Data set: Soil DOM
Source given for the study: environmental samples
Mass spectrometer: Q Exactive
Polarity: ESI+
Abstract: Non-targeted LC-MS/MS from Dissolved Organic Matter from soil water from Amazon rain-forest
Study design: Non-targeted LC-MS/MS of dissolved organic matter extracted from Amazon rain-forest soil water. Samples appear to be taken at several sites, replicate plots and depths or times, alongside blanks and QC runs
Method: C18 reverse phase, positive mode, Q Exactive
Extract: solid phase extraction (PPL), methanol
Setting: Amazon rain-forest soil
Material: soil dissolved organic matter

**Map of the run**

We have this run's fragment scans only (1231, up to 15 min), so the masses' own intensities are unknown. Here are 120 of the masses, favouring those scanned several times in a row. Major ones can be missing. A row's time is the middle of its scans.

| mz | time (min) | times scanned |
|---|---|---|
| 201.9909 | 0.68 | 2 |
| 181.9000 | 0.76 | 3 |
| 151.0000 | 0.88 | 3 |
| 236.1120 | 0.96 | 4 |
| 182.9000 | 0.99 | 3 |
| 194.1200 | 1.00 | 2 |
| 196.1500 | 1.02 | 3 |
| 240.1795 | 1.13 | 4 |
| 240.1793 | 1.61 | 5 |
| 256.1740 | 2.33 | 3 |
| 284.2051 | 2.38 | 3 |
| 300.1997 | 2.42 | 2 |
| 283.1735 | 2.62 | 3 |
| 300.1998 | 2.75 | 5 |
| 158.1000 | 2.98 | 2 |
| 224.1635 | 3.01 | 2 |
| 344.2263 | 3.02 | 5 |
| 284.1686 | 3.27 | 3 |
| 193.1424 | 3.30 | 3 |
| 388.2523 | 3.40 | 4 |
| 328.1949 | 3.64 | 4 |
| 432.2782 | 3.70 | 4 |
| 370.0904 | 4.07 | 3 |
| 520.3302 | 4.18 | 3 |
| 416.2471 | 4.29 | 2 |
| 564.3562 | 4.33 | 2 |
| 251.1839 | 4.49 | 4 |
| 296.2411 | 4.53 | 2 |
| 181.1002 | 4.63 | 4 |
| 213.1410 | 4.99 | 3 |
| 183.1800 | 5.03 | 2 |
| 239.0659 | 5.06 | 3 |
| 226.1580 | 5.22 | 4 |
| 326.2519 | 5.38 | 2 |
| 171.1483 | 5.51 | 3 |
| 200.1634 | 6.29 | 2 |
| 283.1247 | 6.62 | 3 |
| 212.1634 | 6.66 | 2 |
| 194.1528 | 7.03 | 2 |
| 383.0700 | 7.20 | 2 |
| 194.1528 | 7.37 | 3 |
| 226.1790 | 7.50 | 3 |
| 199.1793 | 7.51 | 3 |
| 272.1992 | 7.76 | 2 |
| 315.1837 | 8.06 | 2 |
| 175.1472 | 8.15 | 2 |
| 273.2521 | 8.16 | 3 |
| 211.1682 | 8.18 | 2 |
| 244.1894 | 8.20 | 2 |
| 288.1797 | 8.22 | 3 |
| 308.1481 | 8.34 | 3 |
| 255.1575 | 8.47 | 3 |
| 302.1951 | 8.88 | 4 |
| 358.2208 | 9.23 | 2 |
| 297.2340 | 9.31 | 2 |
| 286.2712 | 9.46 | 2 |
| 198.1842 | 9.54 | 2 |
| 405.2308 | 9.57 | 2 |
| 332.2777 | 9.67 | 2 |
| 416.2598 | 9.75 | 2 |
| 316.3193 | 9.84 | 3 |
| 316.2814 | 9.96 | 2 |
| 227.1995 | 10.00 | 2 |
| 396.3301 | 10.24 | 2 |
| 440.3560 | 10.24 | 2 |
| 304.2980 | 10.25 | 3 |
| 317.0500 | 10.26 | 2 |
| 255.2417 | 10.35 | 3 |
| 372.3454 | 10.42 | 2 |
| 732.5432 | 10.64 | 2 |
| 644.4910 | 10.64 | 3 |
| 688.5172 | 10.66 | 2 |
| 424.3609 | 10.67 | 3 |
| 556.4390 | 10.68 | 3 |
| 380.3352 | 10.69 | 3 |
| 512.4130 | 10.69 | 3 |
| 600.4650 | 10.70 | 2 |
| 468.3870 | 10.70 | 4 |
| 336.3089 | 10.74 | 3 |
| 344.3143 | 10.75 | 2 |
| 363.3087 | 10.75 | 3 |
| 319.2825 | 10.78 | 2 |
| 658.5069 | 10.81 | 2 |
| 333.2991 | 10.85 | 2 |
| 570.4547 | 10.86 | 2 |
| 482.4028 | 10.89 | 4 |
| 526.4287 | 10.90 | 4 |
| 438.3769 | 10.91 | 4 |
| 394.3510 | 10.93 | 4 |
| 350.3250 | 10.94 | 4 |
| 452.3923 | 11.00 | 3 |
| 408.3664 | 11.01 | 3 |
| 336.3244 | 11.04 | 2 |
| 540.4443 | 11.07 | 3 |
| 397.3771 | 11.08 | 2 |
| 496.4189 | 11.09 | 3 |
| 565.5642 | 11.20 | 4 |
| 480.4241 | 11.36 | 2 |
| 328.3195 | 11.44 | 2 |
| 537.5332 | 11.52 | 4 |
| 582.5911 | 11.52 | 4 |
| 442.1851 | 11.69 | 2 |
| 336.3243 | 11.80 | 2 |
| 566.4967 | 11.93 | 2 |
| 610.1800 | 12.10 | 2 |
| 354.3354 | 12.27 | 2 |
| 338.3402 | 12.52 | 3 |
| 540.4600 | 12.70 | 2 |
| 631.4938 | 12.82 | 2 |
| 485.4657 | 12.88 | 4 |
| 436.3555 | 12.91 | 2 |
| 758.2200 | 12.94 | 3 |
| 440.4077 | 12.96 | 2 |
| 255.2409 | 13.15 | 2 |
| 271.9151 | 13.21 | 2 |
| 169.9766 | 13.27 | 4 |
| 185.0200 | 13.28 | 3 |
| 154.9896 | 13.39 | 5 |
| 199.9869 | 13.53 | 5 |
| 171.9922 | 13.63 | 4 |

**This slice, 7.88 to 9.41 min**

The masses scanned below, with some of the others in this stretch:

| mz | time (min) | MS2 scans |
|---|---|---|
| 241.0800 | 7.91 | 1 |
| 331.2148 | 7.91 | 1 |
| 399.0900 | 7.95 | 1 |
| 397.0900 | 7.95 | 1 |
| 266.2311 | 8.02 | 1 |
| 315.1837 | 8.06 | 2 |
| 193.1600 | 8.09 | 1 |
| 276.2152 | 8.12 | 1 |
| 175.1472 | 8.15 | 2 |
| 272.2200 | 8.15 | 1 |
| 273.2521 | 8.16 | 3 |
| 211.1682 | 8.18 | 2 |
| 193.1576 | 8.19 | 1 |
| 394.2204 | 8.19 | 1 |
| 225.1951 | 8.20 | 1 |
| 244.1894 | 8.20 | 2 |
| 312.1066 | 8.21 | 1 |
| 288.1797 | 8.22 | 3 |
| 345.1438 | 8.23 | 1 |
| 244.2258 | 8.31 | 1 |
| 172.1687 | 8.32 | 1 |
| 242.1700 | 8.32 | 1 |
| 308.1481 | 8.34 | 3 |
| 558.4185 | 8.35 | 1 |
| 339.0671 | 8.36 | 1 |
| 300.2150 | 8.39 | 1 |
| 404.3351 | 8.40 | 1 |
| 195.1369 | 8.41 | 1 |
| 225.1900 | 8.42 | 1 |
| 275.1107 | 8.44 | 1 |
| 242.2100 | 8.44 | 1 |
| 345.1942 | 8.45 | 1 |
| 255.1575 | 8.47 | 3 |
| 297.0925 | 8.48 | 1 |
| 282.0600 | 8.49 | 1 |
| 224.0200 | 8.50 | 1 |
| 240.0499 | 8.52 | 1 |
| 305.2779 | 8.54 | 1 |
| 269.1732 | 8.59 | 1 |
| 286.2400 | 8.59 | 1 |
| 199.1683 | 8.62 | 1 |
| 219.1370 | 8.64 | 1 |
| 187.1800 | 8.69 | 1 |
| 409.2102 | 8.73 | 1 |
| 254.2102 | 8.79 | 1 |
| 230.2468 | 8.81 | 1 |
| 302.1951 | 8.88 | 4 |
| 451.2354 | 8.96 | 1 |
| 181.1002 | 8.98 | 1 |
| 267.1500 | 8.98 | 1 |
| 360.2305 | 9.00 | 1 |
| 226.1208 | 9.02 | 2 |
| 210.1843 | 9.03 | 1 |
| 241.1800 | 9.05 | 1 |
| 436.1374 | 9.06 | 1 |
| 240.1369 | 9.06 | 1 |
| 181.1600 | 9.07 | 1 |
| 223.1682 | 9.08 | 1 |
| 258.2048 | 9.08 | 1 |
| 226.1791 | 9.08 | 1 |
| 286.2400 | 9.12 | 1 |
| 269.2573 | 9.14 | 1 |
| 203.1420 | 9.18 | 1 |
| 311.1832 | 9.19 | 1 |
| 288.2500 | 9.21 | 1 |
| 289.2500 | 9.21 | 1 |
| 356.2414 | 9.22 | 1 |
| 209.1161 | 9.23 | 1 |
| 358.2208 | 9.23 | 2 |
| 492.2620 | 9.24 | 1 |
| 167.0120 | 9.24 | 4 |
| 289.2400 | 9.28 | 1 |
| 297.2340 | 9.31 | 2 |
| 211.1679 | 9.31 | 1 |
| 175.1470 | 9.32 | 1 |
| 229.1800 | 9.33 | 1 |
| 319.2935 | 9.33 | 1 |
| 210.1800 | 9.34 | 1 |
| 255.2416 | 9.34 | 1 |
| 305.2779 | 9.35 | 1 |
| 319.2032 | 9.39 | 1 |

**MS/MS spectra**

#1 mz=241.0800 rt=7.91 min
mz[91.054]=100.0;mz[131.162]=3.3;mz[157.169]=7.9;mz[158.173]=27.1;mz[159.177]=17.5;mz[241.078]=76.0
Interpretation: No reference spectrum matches. Ranked ion formulas (unconfirmed): C10H13N2O5+, score 0.12.

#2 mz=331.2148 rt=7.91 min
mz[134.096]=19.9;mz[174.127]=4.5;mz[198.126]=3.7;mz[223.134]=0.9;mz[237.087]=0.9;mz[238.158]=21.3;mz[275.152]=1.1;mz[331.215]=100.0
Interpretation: Likely formula C23H26N2 ([M+H]+, ion C23H27N2+). Confidence 0.88.
Assigned peaks: 134.096: C9H12N+; 174.127: C12H16N+; 198.126: C14H16N+; 238.158: C17H20N+ loss of C6H7N; 275.152: C19H19N2+ loss of C4H8; 331.215: C23H27N2+ precursor

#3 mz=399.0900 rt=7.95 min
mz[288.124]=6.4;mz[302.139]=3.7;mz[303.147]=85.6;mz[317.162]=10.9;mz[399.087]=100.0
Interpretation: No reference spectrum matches. Ranked ion formulas (unconfirmed): C21H20ClN2O2S+, score 0.42.

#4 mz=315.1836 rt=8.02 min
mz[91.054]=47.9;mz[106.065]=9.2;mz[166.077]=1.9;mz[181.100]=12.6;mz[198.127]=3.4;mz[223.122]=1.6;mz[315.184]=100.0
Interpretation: Composition C22H23N2+; not identified further. Confidence 1.00.
Assigned peaks: 91.054: C7H7+; 106.065: C7H8N+; 181.100: C14H13+; 198.127: C14H16N+; 315.184: C22H23N2+ precursor

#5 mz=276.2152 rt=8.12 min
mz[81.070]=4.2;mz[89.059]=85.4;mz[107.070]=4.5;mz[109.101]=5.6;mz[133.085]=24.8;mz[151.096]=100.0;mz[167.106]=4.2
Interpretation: Tentative composition C14H30NO4+. Confidence 0.83.
Assigned peaks: 81.070: C6H9+; 107.070: C4H11O3+; 109.101: C8H13+; 151.096: C6H15O4+

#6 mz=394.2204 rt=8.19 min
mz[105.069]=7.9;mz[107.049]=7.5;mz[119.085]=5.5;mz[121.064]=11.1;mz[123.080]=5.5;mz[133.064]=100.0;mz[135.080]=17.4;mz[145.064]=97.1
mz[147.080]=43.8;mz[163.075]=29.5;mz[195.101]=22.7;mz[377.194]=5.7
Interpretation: Likely formula C21H28O6 ([M+NH4]+, ion C21H32NO6+). Confidence 0.99.
Assigned peaks: 105.069: C8H9+; 107.049: C7H7O+; 119.085: C9H11+; 121.064: C8H9O+; 123.080: C8H11O+; 133.064: C9H9O+; 135.080: C9H11O+; 145.064: C10H9O+; 147.080: C10H11O+; 163.075: C10H11O2+; 195.101: C11H15O3+; 377.194: C21H29O6+ loss of NH3

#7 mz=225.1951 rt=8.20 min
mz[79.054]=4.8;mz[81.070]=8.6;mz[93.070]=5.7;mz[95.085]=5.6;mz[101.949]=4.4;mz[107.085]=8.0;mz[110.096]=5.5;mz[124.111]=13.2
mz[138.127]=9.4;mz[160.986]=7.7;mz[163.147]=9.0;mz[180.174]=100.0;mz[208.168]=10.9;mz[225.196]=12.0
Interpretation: Likely formula C13H24N2O ([M+H]+, ion C13H25N2O+). Confidence 0.72.
Assigned peaks: 79.054: C6H7+; 81.070: C6H9+; 93.070: C7H9+; 95.085: C7H11+; 107.085: C8H11+; 110.096: C7H12N+; 124.111: C8H14N+; 138.127: C9H16N+ loss of C4H9NO; 163.147: C12H19+ loss of CH6N2O; 180.174: C12H22N+ loss of CH3NO; 208.168: C13H22NO+ loss of NH3; 225.196: C13H25N2O+ precursor

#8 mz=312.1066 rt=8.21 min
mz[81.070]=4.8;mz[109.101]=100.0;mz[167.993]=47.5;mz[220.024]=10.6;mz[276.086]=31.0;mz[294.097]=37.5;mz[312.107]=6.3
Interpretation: Likely formula C15H21NO2S2 ([M+H]+, ion C15H22NO2S2+). Confidence 0.73.
Structure candidates for C15H21NO2S2 [M+H]+, most likely first: CC(C)(O)CCC(C)(O)CSc1nc2ccccc2s1 (in silico), p=12%; other, p=88%
Assigned peaks: 81.070: C6H9+; 109.101: C8H13+; 167.993: C7H6NS2+; 276.086: C15H18NS2+ loss of 2 H2O; 294.097: C15H20NOS2+ loss of H2O; 312.107: C15H22NO2S2+ precursor

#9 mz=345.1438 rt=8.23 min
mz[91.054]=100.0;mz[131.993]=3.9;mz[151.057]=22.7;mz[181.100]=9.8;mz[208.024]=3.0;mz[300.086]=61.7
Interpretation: Likely formula C19H24N2S2 ([M+H]+, ion C19H25N2S2+). Confidence 0.99.
Structure candidates for C19H24N2S2 [M+H]+, most likely first: CN(C)CCSC(=S)N(Cc1ccccc1)Cc1ccccc1 (in silico), p=18%; other, p=82%
Assigned peaks: 91.054: C7H7+; 151.057: C9H11S+; 181.100: C14H13+; 300.086: C17H18NS2+ loss of C2H7N

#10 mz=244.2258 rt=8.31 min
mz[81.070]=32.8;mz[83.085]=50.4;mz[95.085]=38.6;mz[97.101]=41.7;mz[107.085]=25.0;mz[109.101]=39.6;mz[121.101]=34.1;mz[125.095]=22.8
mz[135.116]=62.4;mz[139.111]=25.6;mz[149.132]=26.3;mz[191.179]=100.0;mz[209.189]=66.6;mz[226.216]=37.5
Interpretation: Composition C14H30NO2+; not identified further. Confidence 1.00.
Structure candidates for C14H29NO2 [M+H]+, most likely first: 3-hydroxytetradecanamide, CCCCCCCCCCCC(O)CC(N)=O, p=20%; other, p=80%
Assigned peaks: 81.070: C6H9+; 83.085: C6H11+; 95.085: C7H11+; 97.101: C7H13+; 107.085: C8H11+; 109.101: C8H13+; 121.101: C9H13+; 125.095: C8H13O+; 149.132: C11H17+; 191.179: C14H23+ loss of 2 H2O + NH3; 209.189: C14H25O+ loss of H2O + NH3; 226.216: C14H28NO+ loss of H2O

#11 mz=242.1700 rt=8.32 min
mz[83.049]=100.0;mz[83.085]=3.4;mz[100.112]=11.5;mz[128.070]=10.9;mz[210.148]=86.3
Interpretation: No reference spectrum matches. No formula scored well. Fragments with one fitting formula: 100.112 C6H14N+.

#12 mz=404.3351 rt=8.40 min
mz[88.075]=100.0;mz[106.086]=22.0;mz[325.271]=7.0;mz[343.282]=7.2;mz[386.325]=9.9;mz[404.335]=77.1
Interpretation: Likely formula C22H45NO5 ([M+H]+, ion C22H46NO5+). Confidence 0.97.
Structure candidates for C22H45NO5 [M+H]+, most likely first: CCCCCCCCC(O)C(O)CCCCCCCC(=O)N(CCO)CCO (in silico), p=15%; other, p=85%
Assigned peaks: 88.075: C4H10NO+; 106.086: C4H12NO2+; 325.271: C20H37O3+; 343.282: C20H39O4+ loss of C2H7NO; 386.325: C22H44NO4+ loss of H2O; 404.335: C22H46NO5+ precursor

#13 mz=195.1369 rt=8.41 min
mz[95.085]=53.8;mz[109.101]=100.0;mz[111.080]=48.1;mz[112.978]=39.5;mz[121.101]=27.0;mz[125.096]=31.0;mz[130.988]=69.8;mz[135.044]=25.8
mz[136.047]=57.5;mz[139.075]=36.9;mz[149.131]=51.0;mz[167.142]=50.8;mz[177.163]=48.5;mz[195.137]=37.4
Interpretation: Composition C12H19O2+; not identified further. Confidence 1.00.
Assigned peaks: 95.085: C7H11+; 109.101: C8H13+ loss of C4H6O2; 111.080: C7H11O+ loss of C5H8O; 121.101: C9H13+ loss of C3H6O2; 125.096: C8H13O+ loss of C4H6O; 139.075: C8H11O2+ loss of C4H8; 149.131: C11H17+ loss of CH2O2; 167.142: C11H19O+ loss of CO; 195.137: C12H19O2+ precursor

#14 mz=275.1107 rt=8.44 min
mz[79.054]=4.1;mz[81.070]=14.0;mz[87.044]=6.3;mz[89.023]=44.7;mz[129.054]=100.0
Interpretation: Tentative composition C12H19O7+. This ion alone may not settle the call. Confidence 0.68.
Assigned peaks: 79.054: C6H7+; 81.070: C6H9+; 87.044: C4H7O2+; 89.023: C3H5O3+; 129.054: C6H9O3+

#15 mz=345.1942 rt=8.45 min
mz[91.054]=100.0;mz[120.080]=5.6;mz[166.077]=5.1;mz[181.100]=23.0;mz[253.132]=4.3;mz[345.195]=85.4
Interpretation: Likely formula C23H24N2O ([M+H]+, ion C23H25N2O+). Confidence 0.85.
Assigned peaks: 91.054: C7H7+; 120.080: C8H10N+; 181.100: C14H13+; 253.132: C16H17N2O+ loss of C7H8; 345.195: C23H25N2O+ precursor

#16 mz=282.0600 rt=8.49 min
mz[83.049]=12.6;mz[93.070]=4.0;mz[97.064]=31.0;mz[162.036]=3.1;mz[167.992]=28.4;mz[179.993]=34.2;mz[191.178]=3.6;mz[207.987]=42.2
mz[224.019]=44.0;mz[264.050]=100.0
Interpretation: Likely formula C13H15NO2S2 ([M+H]+, ion C13H16NO2S2+). Confidence 0.76.
Structure candidates for C13H15NO2S2 [M+H]+, most likely first: CC(C)(O)CC(=O)CSc1nc2ccccc2s1 (in silico), p=11%; other, p=89%
Assigned peaks: 83.049: C5H7O+; 97.064: C6H9O+; 167.992: C7H6NS2+; 179.993: C8H6NS2+; 207.987: C9H6NOS2+ loss of C4H10O; 224.019: C10H10NOS2+ loss of C3H6O; 264.050: C13H14NOS2+ loss of H2O

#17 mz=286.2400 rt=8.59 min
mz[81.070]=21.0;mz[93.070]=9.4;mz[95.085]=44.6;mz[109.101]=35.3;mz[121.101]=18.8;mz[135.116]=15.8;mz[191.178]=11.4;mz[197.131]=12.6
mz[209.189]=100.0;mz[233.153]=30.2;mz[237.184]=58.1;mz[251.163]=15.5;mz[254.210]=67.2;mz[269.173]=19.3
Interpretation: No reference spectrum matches. No formula scored well. Fragments with one fitting formula: 81.070 C6H9+.

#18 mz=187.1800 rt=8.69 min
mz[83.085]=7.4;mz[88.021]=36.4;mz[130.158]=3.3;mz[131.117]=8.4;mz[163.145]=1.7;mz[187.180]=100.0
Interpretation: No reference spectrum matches. No formula scored well. Mass differences fit C4H8 to 131.117. Fragments with one fitting formula: 131.117 C6H15N2O+, 130.158 C8H20N+, 83.085 C6H11+.

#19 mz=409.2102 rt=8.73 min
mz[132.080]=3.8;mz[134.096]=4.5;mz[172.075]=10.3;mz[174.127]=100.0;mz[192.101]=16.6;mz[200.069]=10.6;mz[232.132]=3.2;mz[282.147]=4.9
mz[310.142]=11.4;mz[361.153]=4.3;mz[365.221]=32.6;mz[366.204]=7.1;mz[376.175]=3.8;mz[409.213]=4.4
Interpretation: Likely formula C24H28N2O4 ([M+H]+, ion C24H29N2O4+). Confidence 0.88.
Assigned peaks: 134.096: C9H12N+; 172.075: C11H10NO+; 174.127: C12H16N+; 192.101: C11H14NO2+; 200.069: C12H10NO2+; 282.147: C18H20NO2+; 310.142: C19H20NO3+ loss of C5H9NO; 361.153: C22H21N2O3+; 365.221: C23H29N2O2+ loss of CO2; 366.204: C23H28NO3+ loss of HNCO; 409.213: C24H29N2O4+ precursor

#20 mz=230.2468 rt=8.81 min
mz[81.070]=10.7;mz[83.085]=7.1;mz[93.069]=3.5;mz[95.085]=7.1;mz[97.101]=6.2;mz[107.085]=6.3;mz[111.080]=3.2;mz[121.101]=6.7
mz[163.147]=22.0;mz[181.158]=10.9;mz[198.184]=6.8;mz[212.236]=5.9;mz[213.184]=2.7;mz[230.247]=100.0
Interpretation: Tentative composition C14H32NO+. The call may need more than this one scan.

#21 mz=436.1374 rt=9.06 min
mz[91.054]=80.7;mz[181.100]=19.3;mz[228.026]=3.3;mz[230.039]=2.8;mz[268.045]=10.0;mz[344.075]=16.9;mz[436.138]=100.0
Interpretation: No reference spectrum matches. Ranked ion formulas (unconfirmed): C24H22NO7+, score 0.86; C19H27NNaO7S+, score 0.08. Under C24H22NO7+: peaks explained: 344.075 C17H14NO7+, 268.045 C11H10NO7+, 181.100 C14H13+, 91.054 C7H7+.

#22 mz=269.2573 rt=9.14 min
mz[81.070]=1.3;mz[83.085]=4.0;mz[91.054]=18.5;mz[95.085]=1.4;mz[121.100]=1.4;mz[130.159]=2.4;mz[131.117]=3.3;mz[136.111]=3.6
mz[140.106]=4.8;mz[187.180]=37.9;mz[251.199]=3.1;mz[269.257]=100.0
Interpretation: Likely formula C16H32N2O ([M+H]+, ion C16H33N2O+). Confidence 0.86.
Structure candidates for C16H32N2O [M+H]+, most likely first: CCCCN=C(OC1CCCCC1)N(C)CCCC (in silico), p=14%; 1-cyclohexyl-3-nonylurea, CCCCCCCCCNC(=O)NC1CCCCC1, p=4%; other, p=82%
Assigned peaks: 83.085: C6H11+; 91.054: C7H7+; 130.159: C8H20N+; 131.117: C6H15N2O+; 136.111: C9H14N+; 140.106: C8H14NO+; 187.180: C10H23N2O+ loss of C6H10; 269.257: C16H33N2O+ precursor

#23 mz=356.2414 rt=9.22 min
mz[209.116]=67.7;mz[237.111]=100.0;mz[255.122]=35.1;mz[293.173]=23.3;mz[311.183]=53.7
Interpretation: Likely formula C19H30O5 ([M+NH4]+, ion C19H34NO5+). Confidence 0.87.
Assigned peaks: 209.116: C12H17O3+; 255.122: C13H19O5+; 293.173: C17H25O4+; 311.183: C17H27O5+ loss of C2H7N

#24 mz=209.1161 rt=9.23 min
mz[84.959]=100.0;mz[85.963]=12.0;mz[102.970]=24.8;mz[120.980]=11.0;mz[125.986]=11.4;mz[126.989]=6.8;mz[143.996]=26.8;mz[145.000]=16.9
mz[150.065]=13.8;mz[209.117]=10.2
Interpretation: Composition C12H17O3+; not identified further. This scan alone may not settle the call. Some main peaks are unassigned, so the spectrum may be mixed.

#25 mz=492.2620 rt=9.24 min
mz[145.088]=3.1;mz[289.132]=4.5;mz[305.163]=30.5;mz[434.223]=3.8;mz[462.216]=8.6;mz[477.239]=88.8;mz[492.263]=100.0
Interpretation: Tentative composition C32H34N3O2+. Confidence 0.80.
Assigned peaks: 289.132: C19H17N2O+; 305.163: C20H21N2O+; 462.216: C30H28N3O2+ loss of C2H6; 477.239: C31H31N3O2+•; 492.263: C32H34N3O2+ precursor

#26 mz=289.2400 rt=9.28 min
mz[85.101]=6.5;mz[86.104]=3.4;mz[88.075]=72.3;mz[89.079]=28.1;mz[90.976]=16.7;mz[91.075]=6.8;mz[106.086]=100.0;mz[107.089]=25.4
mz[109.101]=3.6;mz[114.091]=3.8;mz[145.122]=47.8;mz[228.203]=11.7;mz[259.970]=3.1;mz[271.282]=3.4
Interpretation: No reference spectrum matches. No formula scored well. Fragments with one fitting formula: 88.075 C4H10NO+, 85.101 C6H13+.

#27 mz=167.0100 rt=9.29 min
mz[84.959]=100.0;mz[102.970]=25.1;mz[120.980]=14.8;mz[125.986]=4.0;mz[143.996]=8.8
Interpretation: Probably not a sample metabolite as such: calcium adduct ion, CaC3H8N2O2Na+. Confidence 0.86.

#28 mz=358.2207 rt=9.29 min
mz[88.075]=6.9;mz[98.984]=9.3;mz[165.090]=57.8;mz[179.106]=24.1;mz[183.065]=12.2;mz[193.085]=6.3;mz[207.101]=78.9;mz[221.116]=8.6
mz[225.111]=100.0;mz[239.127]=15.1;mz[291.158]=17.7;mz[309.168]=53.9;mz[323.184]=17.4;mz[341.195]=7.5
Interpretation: Likely formula C18H28O6 ([M+NH4]+, ion C18H32NO6+). Confidence 0.99.
Assigned peaks: 165.090: C10H13O2+; 179.106: C11H15O2+; 183.065: C9H11O4+; 193.085: C11H13O3+; 225.111: C12H17O4+; 239.127: C13H19O4+; 291.158: C17H23O4+; 309.168: C17H25O5+; 323.184: C18H27O5+ loss of H2O + NH3; 341.195: C18H29O6+ loss of NH3

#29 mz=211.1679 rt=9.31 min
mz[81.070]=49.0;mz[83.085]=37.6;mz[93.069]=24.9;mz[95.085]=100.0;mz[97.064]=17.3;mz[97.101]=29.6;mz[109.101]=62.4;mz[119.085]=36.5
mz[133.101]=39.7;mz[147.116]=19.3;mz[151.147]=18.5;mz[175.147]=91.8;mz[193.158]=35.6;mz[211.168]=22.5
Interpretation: Probably FA 13:1;O, C13H24O3, as [M+H-H2O]+. Confidence 0.72.
Assigned peaks: 81.070: C6H9+; 83.085: C6H11+; 93.069: C7H9+; 95.085: C7H11+; 97.064: C6H9O+; 97.101: C7H13+; 109.101: C8H13+; 133.101: C10H13+; 147.116: C11H15+; 151.147: C11H19+ loss of C2H4O2; 175.147: C13H19+ loss of 2 H2O; 193.158: C13H21O+ loss of H2O; 211.168: C13H23O2+ precursor

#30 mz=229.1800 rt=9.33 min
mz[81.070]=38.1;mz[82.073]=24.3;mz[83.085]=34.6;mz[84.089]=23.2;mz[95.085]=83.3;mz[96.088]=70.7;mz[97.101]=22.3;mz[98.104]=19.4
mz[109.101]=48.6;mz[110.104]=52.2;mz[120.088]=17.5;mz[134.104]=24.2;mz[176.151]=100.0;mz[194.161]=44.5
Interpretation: Likely formula C13H24O3 ([M+H]+, ion C13H25O3+). Some main peaks are unassigned, so the spectrum may be mixed.

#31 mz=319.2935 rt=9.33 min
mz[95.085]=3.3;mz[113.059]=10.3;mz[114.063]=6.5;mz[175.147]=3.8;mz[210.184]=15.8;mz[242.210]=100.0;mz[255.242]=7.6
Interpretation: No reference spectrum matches. Ranked ion formulas (unconfirmed): C17H39N2O3+, score 0.16. Fragments with one fitting formula: 113.059 C6H9O2+.

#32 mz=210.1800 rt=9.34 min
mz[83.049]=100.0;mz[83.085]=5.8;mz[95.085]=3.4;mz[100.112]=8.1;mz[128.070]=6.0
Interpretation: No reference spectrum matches. No formula scored well.

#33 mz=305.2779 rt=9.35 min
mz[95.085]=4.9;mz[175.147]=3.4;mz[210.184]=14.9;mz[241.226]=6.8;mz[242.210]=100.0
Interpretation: Tentative composition C16H37N2O3+. This ion alone may not settle the call. Confidence 0.78.
Assigned peaks: 95.085: C7H11+; 210.184: C13H24NO+; 241.226: C14H29N2O+; 242.210: C14H28NO2+

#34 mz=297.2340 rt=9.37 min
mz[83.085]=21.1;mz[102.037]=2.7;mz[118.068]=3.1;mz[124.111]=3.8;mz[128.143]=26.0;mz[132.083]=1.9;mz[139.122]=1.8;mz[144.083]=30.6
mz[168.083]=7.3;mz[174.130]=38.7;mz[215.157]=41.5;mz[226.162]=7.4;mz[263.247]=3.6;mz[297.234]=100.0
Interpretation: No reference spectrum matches. Ranked ion formulas (unconfirmed): C17H33N2S+, score 0.50. Fragments with one fitting formula: 128.143 C8H18N+, 124.111 C8H14N+, 83.085 C6H11+.

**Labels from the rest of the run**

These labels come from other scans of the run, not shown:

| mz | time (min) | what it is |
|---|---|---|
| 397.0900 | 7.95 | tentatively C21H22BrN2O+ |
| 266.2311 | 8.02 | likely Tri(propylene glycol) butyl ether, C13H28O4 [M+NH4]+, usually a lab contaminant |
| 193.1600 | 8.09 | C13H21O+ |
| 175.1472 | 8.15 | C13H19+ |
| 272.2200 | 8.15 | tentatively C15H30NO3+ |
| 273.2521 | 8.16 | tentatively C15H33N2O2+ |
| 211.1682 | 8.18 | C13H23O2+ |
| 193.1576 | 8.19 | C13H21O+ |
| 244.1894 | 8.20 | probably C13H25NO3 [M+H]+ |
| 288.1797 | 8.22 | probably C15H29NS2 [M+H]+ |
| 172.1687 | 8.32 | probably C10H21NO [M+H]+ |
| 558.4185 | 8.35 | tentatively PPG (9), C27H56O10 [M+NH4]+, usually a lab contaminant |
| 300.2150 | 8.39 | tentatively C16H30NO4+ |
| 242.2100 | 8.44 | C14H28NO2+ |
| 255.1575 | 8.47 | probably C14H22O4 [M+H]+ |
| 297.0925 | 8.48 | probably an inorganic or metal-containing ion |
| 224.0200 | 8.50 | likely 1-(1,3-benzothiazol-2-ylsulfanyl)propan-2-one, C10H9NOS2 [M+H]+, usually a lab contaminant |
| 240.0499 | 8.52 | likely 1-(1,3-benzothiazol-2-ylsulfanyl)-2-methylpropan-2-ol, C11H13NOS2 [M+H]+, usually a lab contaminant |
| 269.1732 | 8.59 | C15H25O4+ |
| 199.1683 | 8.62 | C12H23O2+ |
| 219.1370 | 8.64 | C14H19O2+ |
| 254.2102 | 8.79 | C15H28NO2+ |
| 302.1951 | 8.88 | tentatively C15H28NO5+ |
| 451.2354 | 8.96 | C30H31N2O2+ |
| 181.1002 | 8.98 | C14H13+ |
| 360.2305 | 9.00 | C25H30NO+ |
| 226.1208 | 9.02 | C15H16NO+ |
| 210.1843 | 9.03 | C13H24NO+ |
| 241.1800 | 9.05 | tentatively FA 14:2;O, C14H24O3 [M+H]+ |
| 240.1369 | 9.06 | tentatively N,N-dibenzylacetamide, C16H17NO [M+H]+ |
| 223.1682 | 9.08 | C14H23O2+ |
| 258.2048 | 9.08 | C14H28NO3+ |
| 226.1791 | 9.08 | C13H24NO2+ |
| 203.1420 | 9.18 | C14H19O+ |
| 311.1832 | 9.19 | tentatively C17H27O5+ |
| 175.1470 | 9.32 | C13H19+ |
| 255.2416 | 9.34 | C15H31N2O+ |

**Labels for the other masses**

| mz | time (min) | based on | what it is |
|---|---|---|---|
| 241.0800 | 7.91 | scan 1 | unlabelled |
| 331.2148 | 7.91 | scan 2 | probably C23H26N2 [M+H]+ |
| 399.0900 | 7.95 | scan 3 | unlabelled |
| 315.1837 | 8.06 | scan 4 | C22H23N2+ |
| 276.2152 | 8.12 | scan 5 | tentatively C14H30NO4+ |
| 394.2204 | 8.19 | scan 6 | probably C21H28O6 [M+NH4]+ |
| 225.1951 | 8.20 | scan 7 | probably C13H24N2O [M+H]+ |
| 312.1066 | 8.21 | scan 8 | probably C15H21NO2S2 [M+H]+ |
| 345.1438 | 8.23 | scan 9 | probably C19H24N2S2 [M+H]+ |
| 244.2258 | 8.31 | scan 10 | C14H30NO2+ |
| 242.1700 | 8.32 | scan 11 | unlabelled |
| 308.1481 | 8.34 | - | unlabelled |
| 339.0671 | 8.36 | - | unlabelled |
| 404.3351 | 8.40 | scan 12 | probably C22H45NO5 [M+H]+ |
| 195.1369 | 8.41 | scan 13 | C12H19O2+ |
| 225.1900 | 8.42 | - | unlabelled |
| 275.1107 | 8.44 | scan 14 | tentatively C12H19O7+ |
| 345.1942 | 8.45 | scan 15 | probably C23H24N2O [M+H]+ |
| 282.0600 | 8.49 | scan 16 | probably C13H15NO2S2 [M+H]+ |
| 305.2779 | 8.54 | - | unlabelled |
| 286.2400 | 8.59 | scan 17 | unlabelled |
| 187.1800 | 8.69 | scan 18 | unlabelled |
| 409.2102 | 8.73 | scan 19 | probably C24H28N2O4 [M+H]+ |
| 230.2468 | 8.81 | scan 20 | tentatively C14H32NO+ |
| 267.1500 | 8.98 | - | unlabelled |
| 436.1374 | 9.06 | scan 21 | unlabelled |
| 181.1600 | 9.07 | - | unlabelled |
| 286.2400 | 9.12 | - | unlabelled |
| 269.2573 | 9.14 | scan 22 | probably C16H32N2O [M+H]+ |
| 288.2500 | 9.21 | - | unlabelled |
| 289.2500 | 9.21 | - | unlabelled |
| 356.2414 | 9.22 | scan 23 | probably C19H30O5 [M+NH4]+ |
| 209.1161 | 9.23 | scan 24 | probably C12H17O3+ (the spectrum may be mixed) |
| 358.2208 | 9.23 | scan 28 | probably C18H28O6 [M+NH4]+ |
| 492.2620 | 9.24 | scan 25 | tentatively C32H34N3O2+ |
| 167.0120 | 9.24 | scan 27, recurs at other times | probably a calcium adduct ion (perhaps background, or a peak's tail) |
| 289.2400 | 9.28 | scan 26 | unlabelled |
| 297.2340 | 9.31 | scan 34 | unlabelled |
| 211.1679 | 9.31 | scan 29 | likely FA 13:1;O, C13H24O3 [M+H-H2O]+ |
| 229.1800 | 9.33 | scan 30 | probably C13H24O3 [M+H]+ (the spectrum may be mixed) |
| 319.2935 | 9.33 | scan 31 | unlabelled |
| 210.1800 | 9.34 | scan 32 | unlabelled |
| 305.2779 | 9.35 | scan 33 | tentatively C16H37N2O3+ |
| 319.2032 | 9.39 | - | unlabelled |